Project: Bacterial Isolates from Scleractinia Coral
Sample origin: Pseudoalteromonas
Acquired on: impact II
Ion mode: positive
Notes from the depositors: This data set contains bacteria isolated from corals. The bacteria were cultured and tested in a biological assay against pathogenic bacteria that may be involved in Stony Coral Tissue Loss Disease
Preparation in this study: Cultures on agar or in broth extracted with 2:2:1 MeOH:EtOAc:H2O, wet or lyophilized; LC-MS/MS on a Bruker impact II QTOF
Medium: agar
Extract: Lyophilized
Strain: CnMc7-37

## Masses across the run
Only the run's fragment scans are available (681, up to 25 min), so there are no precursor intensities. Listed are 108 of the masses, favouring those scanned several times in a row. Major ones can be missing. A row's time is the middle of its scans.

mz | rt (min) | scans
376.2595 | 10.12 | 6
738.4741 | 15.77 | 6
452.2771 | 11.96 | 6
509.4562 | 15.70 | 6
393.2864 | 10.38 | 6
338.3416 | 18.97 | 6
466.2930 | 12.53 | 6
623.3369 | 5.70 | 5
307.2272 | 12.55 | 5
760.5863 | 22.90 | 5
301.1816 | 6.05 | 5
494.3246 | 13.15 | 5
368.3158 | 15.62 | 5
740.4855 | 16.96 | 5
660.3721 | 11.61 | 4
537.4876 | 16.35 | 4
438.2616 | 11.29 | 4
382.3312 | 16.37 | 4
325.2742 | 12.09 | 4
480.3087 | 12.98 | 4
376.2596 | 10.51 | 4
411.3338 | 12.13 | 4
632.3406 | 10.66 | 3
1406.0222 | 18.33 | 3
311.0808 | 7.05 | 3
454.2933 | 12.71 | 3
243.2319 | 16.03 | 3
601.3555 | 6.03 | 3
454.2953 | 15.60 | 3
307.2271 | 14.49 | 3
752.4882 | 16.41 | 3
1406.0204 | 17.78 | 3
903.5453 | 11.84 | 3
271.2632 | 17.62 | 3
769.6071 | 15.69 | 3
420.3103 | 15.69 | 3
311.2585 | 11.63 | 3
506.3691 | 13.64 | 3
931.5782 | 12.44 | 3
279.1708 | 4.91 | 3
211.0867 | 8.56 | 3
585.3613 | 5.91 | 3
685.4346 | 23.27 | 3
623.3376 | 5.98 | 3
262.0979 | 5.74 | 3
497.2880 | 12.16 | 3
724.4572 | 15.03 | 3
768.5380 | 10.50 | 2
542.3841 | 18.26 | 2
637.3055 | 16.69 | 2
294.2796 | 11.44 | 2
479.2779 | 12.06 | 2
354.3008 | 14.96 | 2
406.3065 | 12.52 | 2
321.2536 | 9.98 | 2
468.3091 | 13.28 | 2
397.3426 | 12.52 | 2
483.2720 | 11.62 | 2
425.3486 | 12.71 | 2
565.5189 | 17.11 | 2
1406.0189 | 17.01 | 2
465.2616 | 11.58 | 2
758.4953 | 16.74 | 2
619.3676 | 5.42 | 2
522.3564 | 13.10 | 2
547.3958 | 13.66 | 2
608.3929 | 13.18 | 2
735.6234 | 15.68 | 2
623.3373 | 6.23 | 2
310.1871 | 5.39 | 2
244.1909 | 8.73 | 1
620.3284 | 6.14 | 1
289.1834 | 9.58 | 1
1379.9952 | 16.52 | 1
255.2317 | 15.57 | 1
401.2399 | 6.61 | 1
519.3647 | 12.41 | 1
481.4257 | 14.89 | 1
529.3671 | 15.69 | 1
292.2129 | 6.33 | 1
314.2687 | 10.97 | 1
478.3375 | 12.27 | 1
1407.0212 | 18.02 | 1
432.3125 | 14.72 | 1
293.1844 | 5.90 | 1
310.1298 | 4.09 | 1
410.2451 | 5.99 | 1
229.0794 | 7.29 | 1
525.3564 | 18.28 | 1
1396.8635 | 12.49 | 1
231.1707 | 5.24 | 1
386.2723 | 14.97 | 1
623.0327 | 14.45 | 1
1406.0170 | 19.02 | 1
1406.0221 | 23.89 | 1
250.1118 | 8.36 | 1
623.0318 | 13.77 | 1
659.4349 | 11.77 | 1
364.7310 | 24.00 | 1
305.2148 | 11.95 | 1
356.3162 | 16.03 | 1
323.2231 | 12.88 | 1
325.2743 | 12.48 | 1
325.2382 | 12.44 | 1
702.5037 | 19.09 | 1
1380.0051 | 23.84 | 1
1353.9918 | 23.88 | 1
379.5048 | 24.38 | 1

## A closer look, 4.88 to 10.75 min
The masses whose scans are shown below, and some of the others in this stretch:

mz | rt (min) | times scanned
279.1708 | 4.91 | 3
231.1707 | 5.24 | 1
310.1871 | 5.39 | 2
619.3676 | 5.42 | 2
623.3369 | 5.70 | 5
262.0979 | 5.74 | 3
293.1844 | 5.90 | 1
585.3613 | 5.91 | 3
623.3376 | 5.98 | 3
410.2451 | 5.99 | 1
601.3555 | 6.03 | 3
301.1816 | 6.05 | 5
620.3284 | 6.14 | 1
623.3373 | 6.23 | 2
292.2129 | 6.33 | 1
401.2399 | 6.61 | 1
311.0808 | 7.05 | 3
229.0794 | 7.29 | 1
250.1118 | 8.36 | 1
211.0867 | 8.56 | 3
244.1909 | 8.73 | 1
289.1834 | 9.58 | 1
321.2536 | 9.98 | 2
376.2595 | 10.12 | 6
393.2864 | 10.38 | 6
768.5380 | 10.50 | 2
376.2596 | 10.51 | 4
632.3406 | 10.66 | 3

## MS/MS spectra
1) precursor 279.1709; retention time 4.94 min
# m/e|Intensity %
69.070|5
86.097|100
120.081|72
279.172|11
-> Composition C15H23N2O3+; not identified further. Confidence 0.96. Class: Carboxylic acids and derivatives.
Assigned peaks:
279.172 = precursor
120.081 = C8H10N+ loss of C7H13NO3
86.097 = C5H12N+ loss of C10H11NO3
69.070 = C5H9+
Ranked candidates for C15H22N2O3 [M+H]+:
H-Leu-Phe-OH, CC(C)CC(N)C(=O)NC(Cc1ccccc1)C(=O)O, p=0.24
tolycaine, CCN(CC)CC(=O)Nc1c(C)cccc1C(=O)OC, p=0.09
H-Ile-Phe, CCC(C)C(N)C(=O)NC(Cc1ccccc1)C(=O)O, p=0.03
none of these, p=0.64

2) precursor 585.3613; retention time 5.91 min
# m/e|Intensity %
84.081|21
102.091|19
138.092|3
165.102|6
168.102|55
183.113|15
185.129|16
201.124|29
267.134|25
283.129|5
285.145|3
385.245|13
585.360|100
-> Likely formula C27H48N6O8 ([M+H]+, ion C27H49N6O8+). Confidence 0.98.
Assigned peaks:
585.360 = precursor
385.245 = C18H33N4O5+
201.124 = C9H17N2O3+
185.129 = C9H17N2O2+
183.113 = C9H15N2O2+
168.102 = C9H14NO2+
165.102 = C9H13N2O+
138.092 = C8H12NO+
102.091 = C5H12NO+
84.081 = C5H10N+

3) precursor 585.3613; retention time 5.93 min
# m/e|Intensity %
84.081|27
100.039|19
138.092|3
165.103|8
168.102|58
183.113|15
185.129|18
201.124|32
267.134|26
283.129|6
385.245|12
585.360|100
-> Likely formula C27H48N6O8 ([M+H]+, ion C27H49N6O8+). Confidence 0.98.
Assigned peaks:
585.360 = precursor
385.245 = C18H33N4O5+
201.124 = C9H17N2O3+
185.129 = C9H17N2O2+
183.113 = C9H15N2O2+
168.102 = C9H14NO2+
165.103 = C9H13N2O+
138.092 = C8H12NO+
100.039 = C4H6NO2+
84.081 = C5H10N+

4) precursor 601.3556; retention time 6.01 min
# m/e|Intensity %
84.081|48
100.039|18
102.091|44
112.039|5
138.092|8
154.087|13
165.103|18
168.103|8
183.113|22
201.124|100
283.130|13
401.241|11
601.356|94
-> Neutral formula C27H48N6O9 ([M+H]+); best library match deferrioxamine E, SMILES C1(=O)CCC(=O)NCCCCCN(O)C(=O)CCC(=O)NCCCCCN(O)C(=O)CCC(=O)NCCCCCN1O.
Assigned peaks:
601.356 = precursor
201.124 = C9H17N2O3+
183.113 = C9H15N2O2+
168.103 = C9H14NO2+
165.103 = C9H13N2O+
154.087 = C8H12NO2+
138.092 = C8H12NO+
112.039 = C5H6NO2+
102.091 = C5H12NO+
100.039 = C4H6NO2+
84.081 = C5H10N+

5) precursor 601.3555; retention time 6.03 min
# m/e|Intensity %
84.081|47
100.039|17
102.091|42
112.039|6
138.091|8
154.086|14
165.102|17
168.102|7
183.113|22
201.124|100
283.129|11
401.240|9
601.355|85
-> Putatively deferrioxamine E (C27H48N6O9, [M+H]+): O=C1CCC(=O)N(O)CCCCCNC(=O)CCC(=O)N(O)CCCCCNC(=O)CCC(=O)N(O)CCCCCN1.
Assigned peaks:
601.355 = precursor
401.240 = C18H33N4O6+
201.124 = C9H17N2O3+
183.113 = C9H15N2O2+
168.102 = C9H14NO2+
165.102 = C9H13N2O+
154.086 = C8H12NO2+
138.091 = C8H12NO+
112.039 = C5H6NO2+
102.091 = C5H12NO+
100.039 = C4H6NO2+
84.081 = C5H10N+

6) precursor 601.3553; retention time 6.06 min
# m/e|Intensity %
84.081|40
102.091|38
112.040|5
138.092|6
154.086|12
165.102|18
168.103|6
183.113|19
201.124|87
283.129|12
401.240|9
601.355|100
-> C27H48N6O9, seen as [M+H]+. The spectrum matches deferrioxamine E, ON1CCCCCNC(=O)CCC(=O)N(O)CCCCCNC(=O)CCC(=O)N(O)CCCCCNC(=O)CCC1=O (MSI level 2).
Assigned peaks:
601.355 = precursor
401.240 = C18H33N4O6+
201.124 = C9H17N2O3+
183.113 = C9H15N2O2+
168.103 = C9H14NO2+
165.102 = C9H13N2O+
154.086 = C8H12NO2+
138.092 = C8H12NO+
112.040 = C5H6NO2+
102.091 = C5H12NO+
84.081 = C5H10N+

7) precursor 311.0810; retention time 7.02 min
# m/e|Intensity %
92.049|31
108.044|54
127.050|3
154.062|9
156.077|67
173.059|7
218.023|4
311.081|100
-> [M+H]+, C12H14N4O4S, COc1cc(NS(=O)(=O)c2ccc(N)cc2)nc(OC)n1, Sulfadimethoxine [level 2] Regioisomers cannot be ruled out by MS2.
Assigned peaks:
311.081 = precursor
218.023 = C6H8N3O4S+ (piece *S(=O)(=O)Nc1cc(OC)nc(OC)n1)
156.077 = C6H10N3O2+ (piece *Nc1cc(OC)nc(OC)n1)
154.062 = C6H8N3O2+ (piece *Nc1cc(OC)nc(OC)n1)
127.050 = C5H7N2O2+ loss of C7H8N2O2S
108.044 = C6H6NO+
92.049 = C6H6N+ (piece *c1ccc(N)cc1)

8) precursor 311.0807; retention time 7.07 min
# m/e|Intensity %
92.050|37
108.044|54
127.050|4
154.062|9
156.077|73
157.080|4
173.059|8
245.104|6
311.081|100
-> Sulfadimethoxine, C12H14N4O4S, [M+H]+, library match (level 2). SMILES COc1cc(NS(=O)(=O)c2ccc(N)cc2)nc(OC)n1.
Assigned peaks:
311.081 = precursor
245.104 = C12H13N4O2+ loss of H2O2S
156.077 = C6H10N3O2+ (piece *Nc1cc(OC)nc(OC)n1)
154.062 = C6H8N3O2+ (piece *Nc1cc(OC)nc(OC)n1)
127.050 = C5H7N2O2+ loss of C7H8N2O2S
108.044 = C6H6NO+
92.050 = C6H6N+ (piece *c1ccc(N)cc1)

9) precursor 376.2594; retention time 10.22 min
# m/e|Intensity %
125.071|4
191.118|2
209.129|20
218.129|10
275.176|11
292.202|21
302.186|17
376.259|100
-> Composition C21H34N3O3+; not identified further. Confidence 0.94.
Assigned peaks:
376.259 = precursor
302.186 = C17H24N3O2+ loss of C4H10O
292.202 = C16H26N3O2+ loss of C5H8O
275.176 = C16H23N2O2+ loss of C5H11NO
218.129 = C12H16N3O+ loss of C9H18O2
209.129 = C11H17N2O2+ loss of C10H17NO
191.118 = C11H15N2O+ loss of C10H19NO2
125.071 = C6H9N2O+

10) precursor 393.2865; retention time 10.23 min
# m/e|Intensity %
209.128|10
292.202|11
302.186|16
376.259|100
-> Tentatively CC(C)(C)C(=O)Nc1cc(NC(=O)C(C)(C)C)cc(NC(=O)C(C)(C)C)c1 (C21H33N3O3, [M+NH4]+). Confidence 0.65.
Assigned peaks:
376.259 = C21H34N3O3+ loss of NH3
302.186 = C19H26O3+•
292.202 = C16H26N3O2+ loss of C5H11NO
209.128 = C11H17N2O2+ loss of C10H20N2O
Ranked candidates for C21H33N3O3 [M+NH4]+:
CC(C)(C)C(=O)Nc1cc(NC(=O)C(C)(C)C)cc(NC(=O)C(C)(C)C)c1, p=0.65
N-[3,5-bis(2-methylbutanoylamino)phenyl]-2-methylbutanamide, CCC(C)C(=O)Nc1cc(NC(=O)C(C)CC)cc(NC(=O)C(C)CC)c1, p=0.05
none of these, p=0.30

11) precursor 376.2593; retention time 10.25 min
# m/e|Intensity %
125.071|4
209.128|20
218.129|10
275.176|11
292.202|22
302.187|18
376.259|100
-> Composition C21H34N3O3+; not identified further. Confidence 0.94. Class: Benzene and substituted derivatives.
Assigned peaks:
376.259 = precursor
302.187 = C17H24N3O2+ loss of C4H10O
292.202 = C16H26N3O2+ loss of C5H8O
275.176 = C16H23N2O2+ loss of C5H11NO
218.129 = C12H16N3O+ loss of C9H18O2
209.128 = C11H17N2O2+ loss of C10H17NO
125.071 = C6H9N2O+

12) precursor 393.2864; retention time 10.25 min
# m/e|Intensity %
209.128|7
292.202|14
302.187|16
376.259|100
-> Tentatively CC(C)(C)C(=O)Nc1cc(NC(=O)C(C)(C)C)cc(NC(=O)C(C)(C)C)c1 (C21H33N3O3, [M+NH4]+). Confidence 0.65.
Assigned peaks:
376.259 = C21H34N3O3+ loss of NH3
302.187 = C19H26O3+•
292.202 = C16H26N3O2+ loss of C5H11NO
209.128 = C11H17N2O2+ loss of C10H20N2O
Ranked candidates for C21H33N3O3 [M+NH4]+:
CC(C)(C)C(=O)Nc1cc(NC(=O)C(C)(C)C)cc(NC(=O)C(C)(C)C)c1, p=0.65
N-[3,5-bis(2-methylbutanoylamino)phenyl]-2-methylbutanamide, CCC(C)C(=O)Nc1cc(NC(=O)C(C)CC)cc(NC(=O)C(C)CC)c1, p=0.05
none of these, p=0.30

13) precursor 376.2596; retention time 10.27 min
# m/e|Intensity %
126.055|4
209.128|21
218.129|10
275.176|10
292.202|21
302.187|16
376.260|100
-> Composition C21H34N3O3+; not identified further. Confidence 0.94.
Assigned peaks:
376.260 = precursor
302.187 = C17H24N3O2+ loss of C4H10O
292.202 = C16H26N3O2+ loss of C5H8O
275.176 = C16H23N2O2+ loss of C5H11NO
218.129 = C12H16N3O+ loss of C9H18O2
209.128 = C11H17N2O2+ loss of C10H17NO
126.055 = C6H8NO2+

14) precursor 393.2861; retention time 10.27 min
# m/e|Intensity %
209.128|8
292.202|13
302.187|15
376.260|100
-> Tentatively CC(C)(C)C(=O)Nc1cc(NC(=O)C(C)(C)C)cc(NC(=O)C(C)(C)C)c1 (C21H33N3O3, [M+NH4]+). Confidence 0.65.
Assigned peaks:
376.260 = C21H34N3O3+ loss of NH3
302.187 = C19H26O3+•
292.202 = C16H26N3O2+ loss of C5H11NO
209.128 = C11H17N2O2+ loss of C10H20N2O
Ranked candidates for C21H33N3O3 [M+NH4]+:
CC(C)(C)C(=O)Nc1cc(NC(=O)C(C)(C)C)cc(NC(=O)C(C)(C)C)c1, p=0.65
N-[3,5-bis(2-methylbutanoylamino)phenyl]-2-methylbutanamide, CCC(C)C(=O)Nc1cc(NC(=O)C(C)CC)cc(NC(=O)C(C)CC)c1, p=0.05
none of these, p=0.30

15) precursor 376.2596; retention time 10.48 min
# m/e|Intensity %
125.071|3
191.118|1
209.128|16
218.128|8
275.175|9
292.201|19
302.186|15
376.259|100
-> Composition C21H34N3O3+; not identified further. Confidence 0.94.
Assigned peaks:
376.259 = precursor
302.186 = C17H24N3O2+ loss of C4H10O
292.201 = C16H26N3O2+ loss of C5H8O
275.175 = C16H23N2O2+ loss of C5H11NO
218.128 = C12H16N3O+ loss of C9H18O2
209.128 = C11H17N2O2+ loss of C10H17NO
191.118 = C11H15N2O+ loss of C10H19NO2
125.071 = C6H9N2O+

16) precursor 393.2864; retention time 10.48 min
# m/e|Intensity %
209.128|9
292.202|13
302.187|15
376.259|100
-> Composition C21H37N4O3+; not identified further. Confidence 0.97. Class: Benzene and substituted derivatives.
Assigned peaks:
376.259 = C21H34N3O3+ loss of NH3
302.187 = C19H26O3+•
292.202 = C16H26N3O2+ loss of C5H11NO
209.128 = C11H17N2O2+ loss of C10H20N2O

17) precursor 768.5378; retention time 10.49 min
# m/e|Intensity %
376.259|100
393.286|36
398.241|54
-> Tentatively CC(C)(C)C(=O)Nc1cc(NC(=O)C(C)(C)C)cc(NC(=O)C(C)(C)C)c1 (C21H33N3O3, [2M+NH4]+). Another ion of the same compound would help confirm this. Confidence 0.64.
Assigned peaks:
393.286 = C21H37N4O3+
376.259 = C21H34N3O3+

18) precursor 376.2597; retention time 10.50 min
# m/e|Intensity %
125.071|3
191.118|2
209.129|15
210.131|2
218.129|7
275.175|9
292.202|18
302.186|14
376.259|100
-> Comes out with scan 17, and the two masses fit one molecule, C21H33N3O3, as [2M+NH4]+ there and [M+H]+ here. That would make the ion C21H34N3O3+.
Assigned peaks:
376.259 = precursor
302.186 = C17H24N3O2+ loss of C4H10O
292.202 = C16H26N3O2+ loss of C5H8O
275.175 = C16H23N2O2+ loss of C5H11NO
218.129 = C12H16N3O+ loss of C9H18O2
209.129 = C11H17N2O2+ loss of C10H17NO
191.118 = C11H15N2O+ loss of C10H19NO2
125.071 = C6H9N2O+

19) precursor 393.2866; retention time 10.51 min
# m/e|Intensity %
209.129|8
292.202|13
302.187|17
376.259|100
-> Tentatively CC(C)(C)C(=O)Nc1cc(NC(=O)C(C)(C)C)cc(NC(=O)C(C)(C)C)c1 (C21H33N3O3, [M+NH4]+). Confidence 0.65.
Assigned peaks:
376.259 = C21H34N3O3+ loss of NH3
302.187 = C19H26O3+•
292.202 = C16H26N3O2+ loss of C5H11NO
209.129 = C11H17N2O2+ loss of C10H20N2O
Ranked candidates for C21H33N3O3 [M+NH4]+:
CC(C)(C)C(=O)Nc1cc(NC(=O)C(C)(C)C)cc(NC(=O)C(C)(C)C)c1, p=0.65
N-[3,5-bis(2-methylbutanoylamino)phenyl]-2-methylbutanamide, CCC(C)C(=O)Nc1cc(NC(=O)C(C)CC)cc(NC(=O)C(C)CC)c1, p=0.05
none of these, p=0.30

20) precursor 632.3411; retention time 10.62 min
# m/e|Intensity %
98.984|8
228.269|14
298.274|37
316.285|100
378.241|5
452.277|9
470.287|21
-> Losses from the precursor: C6H10O5 to 470.287. Tentative formulas, best first: C32H51NNaO10+, score 0.32. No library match.

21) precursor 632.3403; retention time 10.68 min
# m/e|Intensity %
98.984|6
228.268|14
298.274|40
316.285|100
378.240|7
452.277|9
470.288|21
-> Losses from the precursor: C6H10O5 to 470.288. Tentative formulas, best first: C27H55NO13P+, score 0.44; C32H51NNaO10+, score 0.22. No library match.

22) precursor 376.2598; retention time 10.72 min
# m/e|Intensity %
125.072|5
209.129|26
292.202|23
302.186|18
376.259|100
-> This mass peaks at the same time as that of scan 17, and the two masses fit one molecule, C21H33N3O3, as [2M+NH4]+ there and [M+H]+ here. Tentatively CC(C)(C)C(=O)Nc1cc(NC(=O)C(C)(C)C)cc(NC(=O)C(C)(C)C)c1 (C21H33N3O3, [M+H]+). Confidence 0.50. Class: Benzene and substituted derivatives.
Assigned peaks:
376.259 = precursor
302.186 = C17H24N3O2+ loss of C4H10O
292.202 = C16H26N3O2+ loss of C5H8O
209.129 = C11H17N2O2+ loss of C10H17NO
125.072 = C6H9N2O+
Ranked candidates for C21H33N3O3 [M+H]+:
CC(C)(C)C(=O)Nc1cc(NC(=O)C(C)(C)C)cc(NC(=O)C(C)(C)C)c1, p=0.50
none of these, p=0.50

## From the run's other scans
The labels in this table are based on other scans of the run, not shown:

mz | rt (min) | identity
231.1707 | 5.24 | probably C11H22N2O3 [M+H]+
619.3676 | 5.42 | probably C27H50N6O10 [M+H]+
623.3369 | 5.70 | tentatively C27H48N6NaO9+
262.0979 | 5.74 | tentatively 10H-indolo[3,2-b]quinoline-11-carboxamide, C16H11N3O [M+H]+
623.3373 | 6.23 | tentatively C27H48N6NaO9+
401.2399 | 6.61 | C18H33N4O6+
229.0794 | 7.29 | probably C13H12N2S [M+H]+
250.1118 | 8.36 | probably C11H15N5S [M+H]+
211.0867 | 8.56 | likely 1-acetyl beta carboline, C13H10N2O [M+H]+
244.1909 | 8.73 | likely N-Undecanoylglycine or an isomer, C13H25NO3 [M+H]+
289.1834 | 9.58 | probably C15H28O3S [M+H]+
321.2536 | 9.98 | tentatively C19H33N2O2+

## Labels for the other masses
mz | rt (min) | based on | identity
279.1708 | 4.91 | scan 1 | C15H23N2O3+
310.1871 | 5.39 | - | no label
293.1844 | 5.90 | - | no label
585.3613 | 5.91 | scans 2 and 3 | probably C27H48N6O8 [M+H]+
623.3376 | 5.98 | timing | probably [M+Na]+ of the molecule that gives 601.3555 (putatively deferrioxamine E)
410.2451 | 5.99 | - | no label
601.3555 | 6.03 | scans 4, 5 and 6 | putatively deferrioxamine E, C27H48N6O9 [M+H]+
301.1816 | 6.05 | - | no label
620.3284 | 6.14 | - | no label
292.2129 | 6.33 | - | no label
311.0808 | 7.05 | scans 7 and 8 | putatively Sulfadimethoxine, C12H14N4O4S [M+H]+, often an added standard
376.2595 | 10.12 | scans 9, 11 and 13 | C21H34N3O3+
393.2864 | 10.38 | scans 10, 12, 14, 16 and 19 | tentatively CC(C)(C)C(=O)Nc1cc(NC(=O)C(C)(C)C)cc(NC(=O)C(C)(C)C)c1, C21H33N3O3 [M+NH4]+, usually a lab contaminant
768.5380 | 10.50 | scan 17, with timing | probably [2M+NH4]+ of the molecule that gives 376.2596 (C21H33N3O3), usually a lab contaminant
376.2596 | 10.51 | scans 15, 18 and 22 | tentatively CC(C)(C)C(=O)Nc1cc(NC(=O)C(C)(C)C)cc(NC(=O)C(C)(C)C)c1, C21H33N3O3 [M+H]+, usually a lab contaminant
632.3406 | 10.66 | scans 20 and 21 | no label

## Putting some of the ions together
- At 6.03 min, 2 masses probably come from one molecule, putatively deferrioxamine E (C27H48N6O9): 601.3555 [M+H]+ and 623.3376 [M+Na]+.
- At 10.51 min, 2 masses probably come from one molecule, tentatively CC(C)(C)C(=O)Nc1cc(NC(=O)C(C)(C)C)cc(NC(=O)C(C)(C)C)c1 (C21H33N3O3), usually a lab contaminant: 376.2596 [M+H]+ and 768.5380 [2M+NH4]+.